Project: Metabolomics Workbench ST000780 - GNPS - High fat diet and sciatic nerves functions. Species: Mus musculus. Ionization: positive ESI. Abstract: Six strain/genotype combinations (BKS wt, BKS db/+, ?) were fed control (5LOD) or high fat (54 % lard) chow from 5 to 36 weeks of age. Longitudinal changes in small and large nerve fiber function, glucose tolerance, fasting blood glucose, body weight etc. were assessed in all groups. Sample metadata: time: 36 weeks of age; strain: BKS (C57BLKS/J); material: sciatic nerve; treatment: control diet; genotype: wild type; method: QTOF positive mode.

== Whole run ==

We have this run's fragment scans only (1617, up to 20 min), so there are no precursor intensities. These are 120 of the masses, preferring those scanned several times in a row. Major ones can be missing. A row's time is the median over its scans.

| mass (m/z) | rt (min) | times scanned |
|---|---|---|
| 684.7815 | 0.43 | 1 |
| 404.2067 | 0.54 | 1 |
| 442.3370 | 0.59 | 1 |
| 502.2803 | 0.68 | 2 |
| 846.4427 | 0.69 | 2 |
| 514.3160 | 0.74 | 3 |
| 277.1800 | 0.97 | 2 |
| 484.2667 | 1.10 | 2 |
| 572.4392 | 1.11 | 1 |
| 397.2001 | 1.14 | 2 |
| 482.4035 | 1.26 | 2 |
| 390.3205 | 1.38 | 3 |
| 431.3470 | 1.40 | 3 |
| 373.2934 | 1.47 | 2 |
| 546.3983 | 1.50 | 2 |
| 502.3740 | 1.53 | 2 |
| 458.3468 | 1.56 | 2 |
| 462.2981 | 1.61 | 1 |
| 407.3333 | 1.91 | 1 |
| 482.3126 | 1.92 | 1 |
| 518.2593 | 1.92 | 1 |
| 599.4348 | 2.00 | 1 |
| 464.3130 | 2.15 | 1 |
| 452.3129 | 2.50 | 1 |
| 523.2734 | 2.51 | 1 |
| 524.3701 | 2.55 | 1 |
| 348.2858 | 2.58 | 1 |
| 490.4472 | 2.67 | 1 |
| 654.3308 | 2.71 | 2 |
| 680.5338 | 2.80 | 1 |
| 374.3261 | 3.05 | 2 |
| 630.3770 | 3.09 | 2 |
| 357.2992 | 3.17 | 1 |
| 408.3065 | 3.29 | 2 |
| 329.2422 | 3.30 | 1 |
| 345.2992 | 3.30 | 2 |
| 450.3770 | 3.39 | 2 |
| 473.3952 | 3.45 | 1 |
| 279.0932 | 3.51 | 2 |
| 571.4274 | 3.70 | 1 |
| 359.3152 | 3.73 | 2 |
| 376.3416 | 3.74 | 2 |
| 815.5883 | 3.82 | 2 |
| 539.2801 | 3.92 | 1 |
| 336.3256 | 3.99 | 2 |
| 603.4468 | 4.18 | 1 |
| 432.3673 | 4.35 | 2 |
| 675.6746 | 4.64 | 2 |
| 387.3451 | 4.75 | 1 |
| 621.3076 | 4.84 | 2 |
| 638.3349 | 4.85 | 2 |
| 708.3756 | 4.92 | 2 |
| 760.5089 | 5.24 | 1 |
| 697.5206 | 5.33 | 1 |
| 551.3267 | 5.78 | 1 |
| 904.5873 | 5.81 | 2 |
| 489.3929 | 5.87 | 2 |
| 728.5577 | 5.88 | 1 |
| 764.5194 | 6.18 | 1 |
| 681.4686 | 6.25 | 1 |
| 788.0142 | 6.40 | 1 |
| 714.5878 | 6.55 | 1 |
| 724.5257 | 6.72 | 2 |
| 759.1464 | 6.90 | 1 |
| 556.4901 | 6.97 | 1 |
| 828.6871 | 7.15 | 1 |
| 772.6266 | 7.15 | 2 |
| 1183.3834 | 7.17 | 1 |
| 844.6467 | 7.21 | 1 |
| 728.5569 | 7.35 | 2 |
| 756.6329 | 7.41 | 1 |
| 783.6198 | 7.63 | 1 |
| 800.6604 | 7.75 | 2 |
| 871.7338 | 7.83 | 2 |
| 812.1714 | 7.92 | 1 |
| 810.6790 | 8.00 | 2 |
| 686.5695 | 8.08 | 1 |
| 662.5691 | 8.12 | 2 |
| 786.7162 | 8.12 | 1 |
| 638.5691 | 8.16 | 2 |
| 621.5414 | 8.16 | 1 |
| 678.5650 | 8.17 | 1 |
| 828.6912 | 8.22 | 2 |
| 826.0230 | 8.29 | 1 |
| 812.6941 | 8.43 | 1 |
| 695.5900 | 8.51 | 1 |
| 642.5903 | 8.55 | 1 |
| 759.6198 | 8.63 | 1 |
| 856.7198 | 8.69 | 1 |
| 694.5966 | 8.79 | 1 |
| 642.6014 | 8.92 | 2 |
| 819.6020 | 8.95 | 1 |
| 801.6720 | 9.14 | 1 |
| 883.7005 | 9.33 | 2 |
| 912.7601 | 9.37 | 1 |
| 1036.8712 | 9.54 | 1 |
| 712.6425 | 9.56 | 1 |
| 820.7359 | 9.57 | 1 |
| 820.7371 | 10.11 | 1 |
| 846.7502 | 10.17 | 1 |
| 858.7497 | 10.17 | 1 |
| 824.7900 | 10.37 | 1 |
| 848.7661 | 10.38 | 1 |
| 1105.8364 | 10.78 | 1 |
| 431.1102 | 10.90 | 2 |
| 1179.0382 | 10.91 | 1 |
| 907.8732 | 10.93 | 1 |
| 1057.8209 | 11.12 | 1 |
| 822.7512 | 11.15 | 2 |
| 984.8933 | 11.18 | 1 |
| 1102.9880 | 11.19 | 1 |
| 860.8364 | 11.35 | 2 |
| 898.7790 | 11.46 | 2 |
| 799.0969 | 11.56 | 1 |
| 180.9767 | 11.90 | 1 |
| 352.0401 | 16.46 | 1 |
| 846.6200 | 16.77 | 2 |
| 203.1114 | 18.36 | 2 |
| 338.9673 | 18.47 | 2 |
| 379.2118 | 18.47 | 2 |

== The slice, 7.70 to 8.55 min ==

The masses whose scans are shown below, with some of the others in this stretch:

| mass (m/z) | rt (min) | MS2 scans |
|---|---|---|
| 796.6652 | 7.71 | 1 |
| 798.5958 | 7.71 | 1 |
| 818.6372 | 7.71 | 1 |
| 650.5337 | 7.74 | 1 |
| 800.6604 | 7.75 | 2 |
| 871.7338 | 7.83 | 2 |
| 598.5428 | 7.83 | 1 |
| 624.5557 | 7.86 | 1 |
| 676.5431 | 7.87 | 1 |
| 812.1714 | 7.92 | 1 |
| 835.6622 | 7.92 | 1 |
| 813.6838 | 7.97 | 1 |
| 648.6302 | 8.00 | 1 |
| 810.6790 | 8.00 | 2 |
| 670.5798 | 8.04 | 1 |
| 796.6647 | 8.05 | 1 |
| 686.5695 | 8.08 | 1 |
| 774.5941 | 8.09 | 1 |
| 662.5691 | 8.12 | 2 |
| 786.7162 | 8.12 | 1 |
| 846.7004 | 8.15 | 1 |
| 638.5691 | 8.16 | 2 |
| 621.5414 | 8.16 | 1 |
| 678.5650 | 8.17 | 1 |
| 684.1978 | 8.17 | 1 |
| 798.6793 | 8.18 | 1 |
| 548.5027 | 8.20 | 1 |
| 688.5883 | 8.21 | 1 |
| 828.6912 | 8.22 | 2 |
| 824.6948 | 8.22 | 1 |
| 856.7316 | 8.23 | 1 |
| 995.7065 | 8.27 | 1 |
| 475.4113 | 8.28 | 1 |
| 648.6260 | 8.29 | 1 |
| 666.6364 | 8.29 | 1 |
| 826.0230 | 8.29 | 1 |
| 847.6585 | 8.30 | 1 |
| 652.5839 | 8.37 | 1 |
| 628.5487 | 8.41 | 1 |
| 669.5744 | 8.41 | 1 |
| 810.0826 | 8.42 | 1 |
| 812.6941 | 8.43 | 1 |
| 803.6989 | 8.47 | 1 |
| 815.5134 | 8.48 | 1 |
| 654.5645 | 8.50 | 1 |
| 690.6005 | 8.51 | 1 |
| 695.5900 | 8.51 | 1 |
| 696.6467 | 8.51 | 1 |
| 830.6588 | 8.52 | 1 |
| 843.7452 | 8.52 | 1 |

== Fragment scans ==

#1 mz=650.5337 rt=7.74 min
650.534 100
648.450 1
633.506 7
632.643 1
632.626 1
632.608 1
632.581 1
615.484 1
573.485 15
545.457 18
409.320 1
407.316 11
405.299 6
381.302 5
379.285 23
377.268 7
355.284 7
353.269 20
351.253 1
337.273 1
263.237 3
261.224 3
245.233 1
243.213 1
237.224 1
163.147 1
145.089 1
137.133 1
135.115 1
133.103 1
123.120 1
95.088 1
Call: Ion C39H72NO6+, likely [M+NH4]+ of C39H68O6; structure open. Class: Glycerolipids.
Annotated peaks: m/z 650.534 precursor; m/z 633.506 C39H69O6+ (loss of NH3); m/z 573.485 C37H65O4+ (loss of C2H7NO2); m/z 545.457 C35H61O4+ (loss of C4H11NO2); m/z 407.316 C25H43O4+; m/z 405.299 C25H41O4+; m/z 381.302 C23H41O4+; m/z 379.285 C23H39O4+; m/z 377.268 C23H37O4+; m/z 355.284 C21H39O4+; m/z 353.269 C21H37O4+; m/z 351.253 C21H35O4+; m/z 263.237 C18H31O+

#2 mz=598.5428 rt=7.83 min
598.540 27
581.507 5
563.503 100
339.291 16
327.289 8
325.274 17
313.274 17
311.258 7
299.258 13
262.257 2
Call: Ion C36H72NO5+, likely [M+NH4]+ of C36H68O5; structure open.
Annotated peaks: m/z 598.540 precursor; m/z 563.503 C36H67O4+ (loss of H2O + NH3); m/z 339.291 C21H39O3+; m/z 327.289 C20H39O3+; m/z 325.274 C20H37O3+; m/z 313.274 C19H37O3+; m/z 311.258 C19H35O3+; m/z 299.258 C18H35O3+

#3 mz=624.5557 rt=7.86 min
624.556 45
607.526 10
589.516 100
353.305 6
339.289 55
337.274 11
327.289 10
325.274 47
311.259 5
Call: diacylglycerol; DG 17:1_18:1; C38H70O5; [M+NH4]+.
Annotated peaks: m/z 624.556 precursor; m/z 607.526 C38H71O5+ (loss of NH3); m/z 589.516 C38H69O4+ (loss of H2O + NH3); m/z 353.305 C22H41O3+; m/z 339.289 C21H39O3+; m/z 337.274 C21H37O3+; m/z 327.289 C20H39O3+; m/z 325.274 C20H37O3+; m/z 311.259 C19H35O3+

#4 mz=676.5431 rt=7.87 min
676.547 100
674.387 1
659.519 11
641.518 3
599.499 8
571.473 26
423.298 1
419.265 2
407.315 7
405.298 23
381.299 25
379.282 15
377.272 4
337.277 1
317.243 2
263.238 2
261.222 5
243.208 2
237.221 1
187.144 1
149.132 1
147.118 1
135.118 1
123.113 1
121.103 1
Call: Ion C41H74NO6+, likely [M+NH4]+ of C41H70O6; structure open. Class: Glycerolipids.
Annotated peaks: m/z 676.547 precursor; m/z 641.518 C41H69O5+ (loss of H2O + NH3); m/z 571.473 C37H63O4+ (loss of C4H11NO2); m/z 407.315 C25H43O4+; m/z 405.298 C25H41O4+; m/z 381.299 C23H41O4+; m/z 263.238 C18H31O+; m/z 261.222 C18H29O+; m/z 135.118 C10H15+; m/z 121.103 C9H13+

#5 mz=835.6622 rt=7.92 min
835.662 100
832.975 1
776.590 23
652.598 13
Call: Lipid SM 42:2;O2 (C47H93N2O6P, [M+Na]+); chains and positions are not fixed.
Annotated peaks: m/z 835.662 precursor; m/z 776.590 C44H84NNaO6P+ (loss of C3H9N)

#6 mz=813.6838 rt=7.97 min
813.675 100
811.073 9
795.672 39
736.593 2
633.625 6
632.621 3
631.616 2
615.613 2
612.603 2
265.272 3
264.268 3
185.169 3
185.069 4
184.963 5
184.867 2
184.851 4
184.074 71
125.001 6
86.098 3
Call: Elutes with scan 5, and the two masses fit one molecule, C47H93N2O6P, as [M+Na]+ there and [M+H]+ here. Fragments are those of a sphingomyelin. Mass fits SM 42:2;O2, C47H93N2O6P, as [M+H]+.
Annotated peaks: m/z 795.672 C47H92N2O5P+ (loss of H2O); m/z 264.268 C18H34N+; m/z 185.069 C4H14N2O4P+; m/z 184.074 C5H15NO4P+; m/z 125.001 C2H6O4P+

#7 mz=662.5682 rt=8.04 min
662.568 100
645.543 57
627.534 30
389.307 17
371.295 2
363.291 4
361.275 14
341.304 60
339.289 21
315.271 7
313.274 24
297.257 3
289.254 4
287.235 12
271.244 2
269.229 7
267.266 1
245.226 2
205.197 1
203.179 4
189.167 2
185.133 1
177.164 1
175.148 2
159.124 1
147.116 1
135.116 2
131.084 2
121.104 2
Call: Level 3: DG 38:4 | C41H72O5 | [M+NH4]+. Only the total of carbons and double bonds is known.
Annotated peaks: m/z 662.568 precursor; m/z 645.543 C41H73O5+ (loss of NH3); m/z 627.534 C41H71O4+ (loss of H2O + NH3); m/z 389.307 C25H41O3+; m/z 363.291 C23H39O3+; m/z 361.275 C23H37O3+; m/z 341.304 C21H41O3+; m/z 339.289 C21H39O3+; m/z 315.271 C22H35O+; m/z 313.274 C19H37O3+; m/z 297.257 C22H33+; m/z 289.254 C20H33O+; m/z 287.235 C20H31O+; m/z 269.229 C20H29+; m/z 203.179 C15H23+

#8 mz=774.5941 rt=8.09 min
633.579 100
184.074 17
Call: The ion is C43H85NO8P+.
Annotated peaks: m/z 633.579 C41H77O4+ (loss of C2H8NO4P); m/z 184.074 C5H15NO4P+

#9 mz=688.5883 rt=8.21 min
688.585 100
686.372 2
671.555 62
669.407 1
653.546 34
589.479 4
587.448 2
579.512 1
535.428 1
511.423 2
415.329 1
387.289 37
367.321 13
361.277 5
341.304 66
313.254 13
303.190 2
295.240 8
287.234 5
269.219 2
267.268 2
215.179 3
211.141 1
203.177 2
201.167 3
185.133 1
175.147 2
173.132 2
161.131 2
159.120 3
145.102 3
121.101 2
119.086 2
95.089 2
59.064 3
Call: diacylglycerol; DG 18:0_22:5; C43H74O5; [M+NH4]+.
Annotated peaks: m/z 688.585 precursor; m/z 387.289 C25H39O3+; m/z 367.321 C23H43O3+; m/z 341.304 C21H41O3+; m/z 313.254 C22H33O+; m/z 145.102 C11H13+

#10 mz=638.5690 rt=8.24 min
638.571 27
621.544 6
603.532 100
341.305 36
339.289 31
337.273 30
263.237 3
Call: diacylglycerol; DG 36:2; C39H72O5; [M+NH4]+.
Annotated peaks: m/z 638.571 precursor; m/z 621.544 C39H73O5+ (loss of NH3); m/z 603.532 C39H71O4+ (loss of H2O + NH3); m/z 341.305 C21H41O3+; m/z 339.289 C21H39O3+; m/z 337.273 C21H37O3+

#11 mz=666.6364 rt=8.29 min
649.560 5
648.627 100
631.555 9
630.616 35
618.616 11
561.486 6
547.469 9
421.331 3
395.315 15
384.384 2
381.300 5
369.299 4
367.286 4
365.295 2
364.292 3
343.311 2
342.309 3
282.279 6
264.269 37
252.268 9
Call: The ion is C42H84NO4+.
Annotated peaks: m/z 648.627 C42H82NO3+ (loss of H2O); m/z 630.616 C42H80NO2+ (loss of 2 H2O); m/z 618.616 C41H80NO2+ (loss of CH4O2); m/z 282.279 C18H36NO+; m/z 264.269 C18H34N+; m/z 252.268 C17H34N+

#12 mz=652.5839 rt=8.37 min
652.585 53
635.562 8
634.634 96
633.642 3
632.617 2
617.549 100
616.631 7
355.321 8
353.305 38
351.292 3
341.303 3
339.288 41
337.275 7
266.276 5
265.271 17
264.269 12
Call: Lipid: DG 18:1_19:1 (C40H74O5, [M+NH4]+).
Annotated peaks: m/z 652.585 precursor; m/z 635.562 C40H75O5+ (loss of NH3); m/z 617.549 C40H73O4+ (loss of H2O + NH3); m/z 355.321 C22H43O3+; m/z 353.305 C22H41O3+; m/z 339.288 C21H39O3+; m/z 337.275 C21H37O3+; m/z 264.269 C18H34N+

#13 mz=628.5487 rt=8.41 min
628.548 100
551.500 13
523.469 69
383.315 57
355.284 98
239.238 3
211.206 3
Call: Ion C37H74NO6+, likely [M+NH4]+ of C37H70O6; structure open. Class: Glycerolipids.
Annotated peaks: m/z 628.548 precursor; m/z 523.469 C33H63O4+ (loss of C4H11NO2); m/z 383.315 C23H43O4+; m/z 355.284 C21H39O4+

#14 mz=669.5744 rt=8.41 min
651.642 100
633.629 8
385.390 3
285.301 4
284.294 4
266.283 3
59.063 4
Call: Reads as inorganic or metal-containing ion.

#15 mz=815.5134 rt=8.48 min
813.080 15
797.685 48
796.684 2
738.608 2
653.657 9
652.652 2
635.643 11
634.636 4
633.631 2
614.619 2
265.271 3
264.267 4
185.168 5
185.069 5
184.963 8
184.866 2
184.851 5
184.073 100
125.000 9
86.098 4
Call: Ion formula probably C42H76N2O11P+.
Annotated peaks: m/z 185.069 C4H14N2O4P+; m/z 184.073 C5H15NO4P+; m/z 125.000 C2H6O4P+

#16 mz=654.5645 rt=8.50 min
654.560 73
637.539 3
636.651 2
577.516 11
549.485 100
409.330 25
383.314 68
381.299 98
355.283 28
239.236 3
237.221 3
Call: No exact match. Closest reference: DG 32:1 ([M+NH4]+ 584.5249), shifted by +70.0419 (+C4H6O). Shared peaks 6, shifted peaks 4. Ion C39H76NO6+, neutral C39H72O6. The link is tentative.
Annotated peaks: m/z 549.485 C35H65O4+ (loss of C4H11NO2); m/z 409.330 C25H45O4+; m/z 383.314 C23H43O4+; m/z 381.299 C23H41O4+; m/z 355.283 C21H39O4+; m/z 239.236 C16H31O+; m/z 237.221 C16H29O+

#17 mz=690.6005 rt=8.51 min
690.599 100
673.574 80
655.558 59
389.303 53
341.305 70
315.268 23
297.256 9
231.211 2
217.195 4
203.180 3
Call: The ion is C43H80NO5+.
Annotated peaks: m/z 690.599 precursor; m/z 673.574 C43H77O5+ (loss of NH3); m/z 389.303 C25H41O3+; m/z 341.305 C21H41O3+; m/z 315.268 C22H35O+; m/z 297.256 C22H33+; m/z 217.195 C16H25+; m/z 203.180 C15H23+

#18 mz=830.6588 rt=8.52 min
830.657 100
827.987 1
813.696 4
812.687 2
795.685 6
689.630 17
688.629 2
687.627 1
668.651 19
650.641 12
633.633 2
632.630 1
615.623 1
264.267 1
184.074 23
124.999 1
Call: Level 3: PC 39:1 | C47H92NO8P | [M+H]+.
Annotated peaks: m/z 830.657 precursor; m/z 687.627 C45H83O4+; m/z 633.633 C46H81+; m/z 184.074 C5H15NO4P+

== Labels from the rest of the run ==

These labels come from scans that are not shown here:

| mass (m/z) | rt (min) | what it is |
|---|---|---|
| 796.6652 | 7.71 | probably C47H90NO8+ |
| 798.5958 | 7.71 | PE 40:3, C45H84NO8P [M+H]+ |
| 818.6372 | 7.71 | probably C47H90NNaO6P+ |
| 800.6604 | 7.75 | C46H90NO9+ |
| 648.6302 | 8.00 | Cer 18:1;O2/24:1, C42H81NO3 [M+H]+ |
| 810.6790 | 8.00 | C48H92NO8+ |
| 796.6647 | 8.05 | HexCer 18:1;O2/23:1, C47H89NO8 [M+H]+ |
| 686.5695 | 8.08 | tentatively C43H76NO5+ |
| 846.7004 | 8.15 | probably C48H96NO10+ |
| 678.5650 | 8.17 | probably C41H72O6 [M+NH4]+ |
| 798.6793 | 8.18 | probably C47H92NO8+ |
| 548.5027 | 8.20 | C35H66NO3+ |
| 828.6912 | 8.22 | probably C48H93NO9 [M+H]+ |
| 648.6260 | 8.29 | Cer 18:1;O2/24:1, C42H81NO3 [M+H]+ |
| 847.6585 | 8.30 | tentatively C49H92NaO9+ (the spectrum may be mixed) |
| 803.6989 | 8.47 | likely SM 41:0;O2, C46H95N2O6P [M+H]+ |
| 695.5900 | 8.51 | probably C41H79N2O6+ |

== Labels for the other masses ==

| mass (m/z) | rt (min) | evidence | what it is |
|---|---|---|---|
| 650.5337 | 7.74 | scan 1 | probably C39H68O6 [M+NH4]+ |
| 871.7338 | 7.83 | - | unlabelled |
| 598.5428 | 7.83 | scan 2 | probably C36H68O5 [M+NH4]+ |
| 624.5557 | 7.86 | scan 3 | DG 17:1_18:1, C38H70O5 [M+NH4]+ |
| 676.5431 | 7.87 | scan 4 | probably C41H70O6 [M+NH4]+ |
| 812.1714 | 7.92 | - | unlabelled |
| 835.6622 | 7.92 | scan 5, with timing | probably [M+Na]+ of the molecule that gives 813.6838 (SM 42:2;O2) |
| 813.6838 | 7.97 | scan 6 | SM 42:2;O2, C47H93N2O6P [M+H]+ |
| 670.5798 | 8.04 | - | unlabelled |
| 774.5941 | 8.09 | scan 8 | C43H85NO8P+ |
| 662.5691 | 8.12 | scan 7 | DG 38:4, C41H72O5 [M+NH4]+ |
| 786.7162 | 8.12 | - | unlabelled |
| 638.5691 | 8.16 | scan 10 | DG 36:2, C39H72O5 [M+NH4]+ |
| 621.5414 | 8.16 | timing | probably [M+H]+ of the molecule that gives 638.5691 (DG 36:2) |
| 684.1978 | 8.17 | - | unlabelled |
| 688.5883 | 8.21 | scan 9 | DG 18:0_22:5, C43H74O5 [M+NH4]+ |
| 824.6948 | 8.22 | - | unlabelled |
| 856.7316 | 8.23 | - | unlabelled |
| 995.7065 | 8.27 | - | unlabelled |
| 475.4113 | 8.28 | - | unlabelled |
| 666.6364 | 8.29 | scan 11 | C42H84NO4+ |
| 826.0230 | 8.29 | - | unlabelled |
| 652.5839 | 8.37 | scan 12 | DG 18:1_19:1, C40H74O5 [M+NH4]+ |
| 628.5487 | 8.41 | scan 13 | probably C37H70O6 [M+NH4]+ |
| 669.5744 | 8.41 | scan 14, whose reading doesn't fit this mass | unlabelled |
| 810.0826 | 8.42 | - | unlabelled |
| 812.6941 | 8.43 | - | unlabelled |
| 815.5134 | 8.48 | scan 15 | tentatively C42H76N2O11P+ |
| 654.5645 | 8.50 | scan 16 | probably C39H72O6 [M+NH4]+ |
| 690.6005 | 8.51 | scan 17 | C43H80NO5+ |
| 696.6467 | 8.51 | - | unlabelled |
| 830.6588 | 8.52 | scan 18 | PC 39:1, C47H92NO8P [M+H]+ |
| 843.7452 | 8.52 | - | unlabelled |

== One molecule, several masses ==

- At 7.97 min, 2 masses probably come from one molecule, SM 42:2;O2 (C47H93N2O6P): 813.6838 [M+H]+ and 835.6622 [M+Na]+.
- At 8.16 min, 2 masses probably come from one molecule, DG 36:2 (C39H72O5): 638.5691 [M+NH4]+ and 621.5414 [M+H]+.